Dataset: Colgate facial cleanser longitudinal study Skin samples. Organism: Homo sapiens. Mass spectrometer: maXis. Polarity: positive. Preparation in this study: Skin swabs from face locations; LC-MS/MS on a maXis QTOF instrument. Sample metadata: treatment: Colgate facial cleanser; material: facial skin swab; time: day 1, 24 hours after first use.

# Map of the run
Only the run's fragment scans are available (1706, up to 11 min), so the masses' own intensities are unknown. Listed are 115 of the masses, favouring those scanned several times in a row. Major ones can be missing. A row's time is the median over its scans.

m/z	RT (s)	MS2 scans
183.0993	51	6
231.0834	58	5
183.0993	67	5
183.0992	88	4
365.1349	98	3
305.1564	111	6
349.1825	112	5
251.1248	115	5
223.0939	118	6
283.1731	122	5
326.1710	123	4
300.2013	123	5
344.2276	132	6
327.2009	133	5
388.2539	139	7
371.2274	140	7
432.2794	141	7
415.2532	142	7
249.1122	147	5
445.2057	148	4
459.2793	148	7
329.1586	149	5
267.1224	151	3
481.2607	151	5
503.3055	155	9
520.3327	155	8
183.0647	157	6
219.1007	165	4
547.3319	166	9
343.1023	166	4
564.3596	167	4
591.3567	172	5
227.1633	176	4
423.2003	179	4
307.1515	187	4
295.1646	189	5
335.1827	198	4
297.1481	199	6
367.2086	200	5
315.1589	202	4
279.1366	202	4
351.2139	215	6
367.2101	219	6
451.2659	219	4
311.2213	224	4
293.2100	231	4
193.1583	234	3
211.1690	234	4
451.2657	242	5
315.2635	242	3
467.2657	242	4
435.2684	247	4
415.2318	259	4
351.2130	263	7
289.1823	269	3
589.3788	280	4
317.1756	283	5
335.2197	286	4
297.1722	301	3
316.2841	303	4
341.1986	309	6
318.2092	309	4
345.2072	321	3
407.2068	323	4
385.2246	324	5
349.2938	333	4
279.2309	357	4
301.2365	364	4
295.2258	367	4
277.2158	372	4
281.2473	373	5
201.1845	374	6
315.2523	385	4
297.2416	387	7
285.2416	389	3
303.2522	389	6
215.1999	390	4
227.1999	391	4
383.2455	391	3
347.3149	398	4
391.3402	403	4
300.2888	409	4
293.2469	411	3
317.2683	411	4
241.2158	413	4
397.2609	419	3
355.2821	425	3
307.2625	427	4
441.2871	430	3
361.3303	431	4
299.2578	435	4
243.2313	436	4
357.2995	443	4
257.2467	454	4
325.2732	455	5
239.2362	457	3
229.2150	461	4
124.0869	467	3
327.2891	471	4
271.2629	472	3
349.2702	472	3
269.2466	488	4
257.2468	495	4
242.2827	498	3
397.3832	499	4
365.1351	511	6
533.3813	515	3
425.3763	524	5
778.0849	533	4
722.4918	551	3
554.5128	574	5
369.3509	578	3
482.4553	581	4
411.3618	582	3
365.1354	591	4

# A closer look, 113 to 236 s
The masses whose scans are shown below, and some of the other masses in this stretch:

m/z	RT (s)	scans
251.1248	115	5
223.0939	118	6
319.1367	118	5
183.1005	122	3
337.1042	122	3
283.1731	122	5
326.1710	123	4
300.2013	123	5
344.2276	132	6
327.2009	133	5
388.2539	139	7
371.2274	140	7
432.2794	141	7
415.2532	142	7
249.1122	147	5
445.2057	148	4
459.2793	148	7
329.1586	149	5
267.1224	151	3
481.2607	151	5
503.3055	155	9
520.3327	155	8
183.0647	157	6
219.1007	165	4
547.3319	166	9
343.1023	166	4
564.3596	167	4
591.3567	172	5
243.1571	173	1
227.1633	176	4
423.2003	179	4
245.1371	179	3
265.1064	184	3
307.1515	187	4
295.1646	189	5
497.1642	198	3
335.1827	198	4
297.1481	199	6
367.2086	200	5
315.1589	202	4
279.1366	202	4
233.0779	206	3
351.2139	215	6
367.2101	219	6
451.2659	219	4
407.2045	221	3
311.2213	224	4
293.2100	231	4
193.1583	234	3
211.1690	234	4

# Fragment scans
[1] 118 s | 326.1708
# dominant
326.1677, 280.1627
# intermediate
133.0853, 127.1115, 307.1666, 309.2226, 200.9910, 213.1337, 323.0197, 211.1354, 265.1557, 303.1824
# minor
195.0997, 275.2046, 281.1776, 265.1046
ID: Tentative composition C15H24N3O5+. A better scan would help confirm this.

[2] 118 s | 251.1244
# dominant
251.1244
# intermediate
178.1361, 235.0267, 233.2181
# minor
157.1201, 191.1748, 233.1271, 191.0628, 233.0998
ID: Tentative composition C12H20NaO4+. A better scan would help confirm this.

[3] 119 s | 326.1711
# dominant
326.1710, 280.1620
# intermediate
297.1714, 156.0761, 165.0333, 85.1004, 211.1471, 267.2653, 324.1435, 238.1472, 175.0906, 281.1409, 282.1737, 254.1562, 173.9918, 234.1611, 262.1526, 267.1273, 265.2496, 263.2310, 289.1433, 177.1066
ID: Tentative composition C15H24N3O5+. A better scan would help confirm this.

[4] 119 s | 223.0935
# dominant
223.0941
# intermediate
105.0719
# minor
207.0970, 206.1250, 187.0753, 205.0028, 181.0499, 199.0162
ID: Tentative composition C10H16NaO4+. A better scan would help confirm this.

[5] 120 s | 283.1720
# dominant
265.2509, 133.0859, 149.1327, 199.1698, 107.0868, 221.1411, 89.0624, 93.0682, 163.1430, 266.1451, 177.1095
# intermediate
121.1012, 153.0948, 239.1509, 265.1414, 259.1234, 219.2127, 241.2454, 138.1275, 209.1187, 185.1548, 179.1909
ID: Ion formula C12H27O7+; adduct and structure open. A better scan would help confirm this.

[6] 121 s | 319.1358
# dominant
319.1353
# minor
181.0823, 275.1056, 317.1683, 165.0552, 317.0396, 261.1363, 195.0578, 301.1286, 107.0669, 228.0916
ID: Fragment formulas: 181.0823 C8H14NaO3+, 165.0552 C9H9O3+. Tentative composition C12H24NaO8+.

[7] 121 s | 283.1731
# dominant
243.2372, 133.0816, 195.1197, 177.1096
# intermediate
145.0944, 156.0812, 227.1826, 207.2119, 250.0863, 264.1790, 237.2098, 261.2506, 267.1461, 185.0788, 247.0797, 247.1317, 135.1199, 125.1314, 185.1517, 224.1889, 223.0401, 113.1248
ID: Ion formula C12H27O7+; adduct and structure open. A better scan would help confirm this. Much of the strong signal is not assigned to this ion.

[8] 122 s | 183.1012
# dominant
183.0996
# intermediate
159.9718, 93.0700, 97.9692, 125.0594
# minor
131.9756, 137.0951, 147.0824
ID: Mass differences fit CH2O2 to 137.0951. Fragments: 137.0951 C9H13O+, 125.0594 C7H9O2+, 93.0700 C7H9+. Tentative composition C10H15O3+.

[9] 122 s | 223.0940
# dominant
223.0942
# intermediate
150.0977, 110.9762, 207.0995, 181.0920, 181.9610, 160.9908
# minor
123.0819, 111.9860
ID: Tentative composition C10H16NaO4+. A better scan would help confirm this.

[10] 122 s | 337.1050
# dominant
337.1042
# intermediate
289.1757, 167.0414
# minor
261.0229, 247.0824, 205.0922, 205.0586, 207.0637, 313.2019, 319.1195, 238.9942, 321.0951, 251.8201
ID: Tentative composition C18H18NaO5+. Another ion of the same compound would help confirm this.

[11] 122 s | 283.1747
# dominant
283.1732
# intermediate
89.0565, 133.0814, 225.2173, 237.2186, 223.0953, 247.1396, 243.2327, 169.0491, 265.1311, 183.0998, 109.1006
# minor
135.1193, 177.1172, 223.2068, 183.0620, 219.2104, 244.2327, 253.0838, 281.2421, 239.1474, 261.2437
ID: Ion formula C12H27O7+; adduct and structure open. A better scan would help confirm this.

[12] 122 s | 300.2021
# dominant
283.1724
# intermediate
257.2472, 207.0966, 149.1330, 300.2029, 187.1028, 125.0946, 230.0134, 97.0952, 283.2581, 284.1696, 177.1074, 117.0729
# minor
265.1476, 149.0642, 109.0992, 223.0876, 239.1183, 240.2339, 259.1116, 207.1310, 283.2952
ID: Tentative composition C12H30NO7+. Another ion of the same compound would help confirm this. (p = 0.70)

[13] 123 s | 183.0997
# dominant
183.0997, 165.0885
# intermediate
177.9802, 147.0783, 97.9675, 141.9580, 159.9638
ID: Mass differences fit H2O to 165.0885, 2 H2O to 147.0783. Tentative composition C10H15O3+. A better scan would help confirm this.

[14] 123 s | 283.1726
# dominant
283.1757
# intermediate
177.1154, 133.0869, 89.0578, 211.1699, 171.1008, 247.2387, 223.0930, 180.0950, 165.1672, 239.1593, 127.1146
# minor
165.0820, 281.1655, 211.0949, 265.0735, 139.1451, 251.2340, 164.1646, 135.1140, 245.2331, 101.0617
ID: Tentative composition C12H27O7+. A better scan would help confirm this.

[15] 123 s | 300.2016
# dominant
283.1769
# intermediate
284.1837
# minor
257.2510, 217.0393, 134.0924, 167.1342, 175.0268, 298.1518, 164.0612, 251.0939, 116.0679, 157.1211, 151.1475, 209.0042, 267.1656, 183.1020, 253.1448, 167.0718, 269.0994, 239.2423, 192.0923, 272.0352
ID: Mass differences fit NH3 to 283.1769. Tentative composition C12H30NO7+. Another ion of the same compound would help confirm this. (p = 0.81)

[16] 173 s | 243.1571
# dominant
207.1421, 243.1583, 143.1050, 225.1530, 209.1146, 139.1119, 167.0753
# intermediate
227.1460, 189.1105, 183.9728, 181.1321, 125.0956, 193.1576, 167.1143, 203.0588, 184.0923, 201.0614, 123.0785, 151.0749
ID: Tentative composition C13H23O4+. A better scan would help confirm this. Much of the strong signal is not assigned to this ion.

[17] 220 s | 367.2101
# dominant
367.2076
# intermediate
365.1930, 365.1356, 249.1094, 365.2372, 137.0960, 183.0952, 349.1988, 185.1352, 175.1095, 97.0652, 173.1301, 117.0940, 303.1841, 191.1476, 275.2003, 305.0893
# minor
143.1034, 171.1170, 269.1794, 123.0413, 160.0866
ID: Mass differences fit H2O to 349.1988. Tentative composition C20H31O6+. A better scan would help confirm this.

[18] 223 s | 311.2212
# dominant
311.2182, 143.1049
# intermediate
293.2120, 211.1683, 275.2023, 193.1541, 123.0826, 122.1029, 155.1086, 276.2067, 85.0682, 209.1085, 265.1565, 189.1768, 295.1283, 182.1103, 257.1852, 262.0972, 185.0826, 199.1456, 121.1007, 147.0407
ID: Mass differences fit H2O to 293.2120. Small ions: 121.1007 C9H13+. Formula: undetermined. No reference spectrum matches.

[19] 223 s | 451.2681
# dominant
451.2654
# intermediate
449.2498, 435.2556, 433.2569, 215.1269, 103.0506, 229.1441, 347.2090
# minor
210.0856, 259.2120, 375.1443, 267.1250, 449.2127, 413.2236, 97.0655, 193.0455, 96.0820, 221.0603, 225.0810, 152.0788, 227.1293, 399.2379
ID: Mass differences fit H2O to 433.2569. Small ions: 97.0655 C6H9O+. Formula: undetermined. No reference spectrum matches.

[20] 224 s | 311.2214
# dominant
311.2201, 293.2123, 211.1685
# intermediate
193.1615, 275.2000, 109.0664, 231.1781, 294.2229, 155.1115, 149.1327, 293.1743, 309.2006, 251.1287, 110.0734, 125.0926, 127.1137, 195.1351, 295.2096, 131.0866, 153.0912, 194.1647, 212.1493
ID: Mass differences fit H2O to 293.2123, 2 H2O to 275.2000. Assigned product ions: 293.2123 C18H29O3+, 275.2000 C18H27O2+, 211.1685 C13H23O2+, 149.1327 C11H17+. Likely formula C18H30O4 ([M+H]+, ion C18H31O4+).

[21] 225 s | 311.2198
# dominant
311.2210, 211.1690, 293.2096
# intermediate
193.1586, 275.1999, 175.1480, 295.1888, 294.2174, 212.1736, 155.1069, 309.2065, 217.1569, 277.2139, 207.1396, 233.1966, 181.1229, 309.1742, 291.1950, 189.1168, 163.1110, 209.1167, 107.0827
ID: Assigned ions: 293.2096 C18H29O3+, 211.1690 C13H23O2+. Tentative composition C18H31O4+. (p = 0.60)

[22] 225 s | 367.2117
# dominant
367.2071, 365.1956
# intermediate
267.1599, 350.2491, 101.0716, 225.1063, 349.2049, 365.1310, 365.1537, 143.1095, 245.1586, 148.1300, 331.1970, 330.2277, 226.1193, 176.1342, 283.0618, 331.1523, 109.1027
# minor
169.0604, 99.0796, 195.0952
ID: Tentative composition C18H32NaO6+. A better scan would help confirm this.

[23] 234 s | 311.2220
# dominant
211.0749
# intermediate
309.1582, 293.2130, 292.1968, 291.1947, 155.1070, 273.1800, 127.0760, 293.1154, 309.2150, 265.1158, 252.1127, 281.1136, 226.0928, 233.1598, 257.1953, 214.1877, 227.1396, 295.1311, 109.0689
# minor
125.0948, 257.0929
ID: Mass differences fit H2O to 293.2130. Fragment formulas: 293.2130 C18H29O3+, 155.1070 C9H15O2+, 127.0760 C7H11O2+, 125.0948 C8H13O+. Tentative composition C18H31O4+. Much of the strong signal is not assigned to this ion.

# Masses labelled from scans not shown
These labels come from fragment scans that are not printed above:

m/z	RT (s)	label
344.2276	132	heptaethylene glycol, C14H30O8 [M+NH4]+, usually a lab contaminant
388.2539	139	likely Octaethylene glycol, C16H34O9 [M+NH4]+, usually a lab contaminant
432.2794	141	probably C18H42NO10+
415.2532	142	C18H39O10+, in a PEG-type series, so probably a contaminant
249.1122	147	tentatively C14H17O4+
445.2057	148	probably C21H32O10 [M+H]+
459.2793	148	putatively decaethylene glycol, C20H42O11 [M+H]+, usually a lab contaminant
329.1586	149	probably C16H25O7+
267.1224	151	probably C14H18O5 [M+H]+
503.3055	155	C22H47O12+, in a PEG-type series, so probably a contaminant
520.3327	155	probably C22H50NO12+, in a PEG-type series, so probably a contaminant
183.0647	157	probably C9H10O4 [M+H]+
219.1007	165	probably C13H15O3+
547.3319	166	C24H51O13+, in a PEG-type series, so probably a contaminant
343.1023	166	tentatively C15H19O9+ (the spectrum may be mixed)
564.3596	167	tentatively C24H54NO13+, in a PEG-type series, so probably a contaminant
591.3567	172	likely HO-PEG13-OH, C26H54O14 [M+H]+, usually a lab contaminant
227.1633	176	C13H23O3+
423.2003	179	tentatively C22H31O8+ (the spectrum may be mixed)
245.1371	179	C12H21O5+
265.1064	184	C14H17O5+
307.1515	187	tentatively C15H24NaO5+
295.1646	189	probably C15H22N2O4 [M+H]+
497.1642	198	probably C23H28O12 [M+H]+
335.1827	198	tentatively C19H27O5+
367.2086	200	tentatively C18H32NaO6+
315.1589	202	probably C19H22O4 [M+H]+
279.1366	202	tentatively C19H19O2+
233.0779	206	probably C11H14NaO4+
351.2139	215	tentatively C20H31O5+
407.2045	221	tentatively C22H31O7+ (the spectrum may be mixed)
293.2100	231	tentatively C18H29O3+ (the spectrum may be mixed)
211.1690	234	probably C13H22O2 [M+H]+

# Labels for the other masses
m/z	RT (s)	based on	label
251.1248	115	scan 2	tentatively C12H20NaO4+
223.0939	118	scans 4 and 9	tentatively C10H16NaO4+
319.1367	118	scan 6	tentatively C12H24NaO8+
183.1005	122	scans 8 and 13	tentatively C10H15O3+
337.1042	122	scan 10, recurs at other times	tentatively C18H18NaO5+ (perhaps background, or a peak's tail)
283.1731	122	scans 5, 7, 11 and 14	probably C12H27O7+, in a PEG-type series, so probably a contaminant
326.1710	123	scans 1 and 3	tentatively C15H24N3O5+
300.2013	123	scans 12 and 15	tentatively C12H30NO7+
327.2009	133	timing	probably [M+H]+ of the molecule that gives 344.2276 (heptaethylene glycol), usually a lab contaminant
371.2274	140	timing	probably [M+H]+ of the molecule that gives 388.2539 (likely Octaethylene glycol), usually a lab contaminant
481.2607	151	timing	probably [M+Na]+ of the molecule that gives 459.2793 (putatively decaethylene glycol), usually a lab contaminant
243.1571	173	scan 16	tentatively C13H23O4+ (the spectrum may be mixed)
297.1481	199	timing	probably [M+H-H2O]+ of the molecule that gives 315.1589 (C19H22O4)
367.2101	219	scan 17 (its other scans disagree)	tentatively C20H31O6+
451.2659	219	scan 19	unassigned
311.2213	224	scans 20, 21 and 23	probably C18H30O4 [M+H]+
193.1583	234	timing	probably [M+H-H2O]+ of the molecule that gives 211.1690 (C13H22O2)

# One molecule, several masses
- At 132 s, 2 masses probably come from one molecule, heptaethylene glycol (C14H30O8), usually a lab contaminant: 344.2276 [M+NH4]+ and 327.2009 [M+H]+.
- At 139 s, 2 masses probably come from one molecule, likely Octaethylene glycol (C16H34O9), usually a lab contaminant: 388.2539 [M+NH4]+ and 371.2274 [M+H]+.
- At 148 s, 2 masses probably come from one molecule, putatively decaethylene glycol (C20H42O11), usually a lab contaminant: 459.2793 [M+H]+ and 481.2607 [M+Na]+.
- At 202 s, 2 masses probably come from one molecule, C19H22O4: 315.1589 [M+H]+ and 297.1481 [M+H-H2O]+.
- At 234 s, 2 masses probably come from one molecule, C13H22O2: 211.1690 [M+H]+ and 193.1583 [M+H-H2O]+.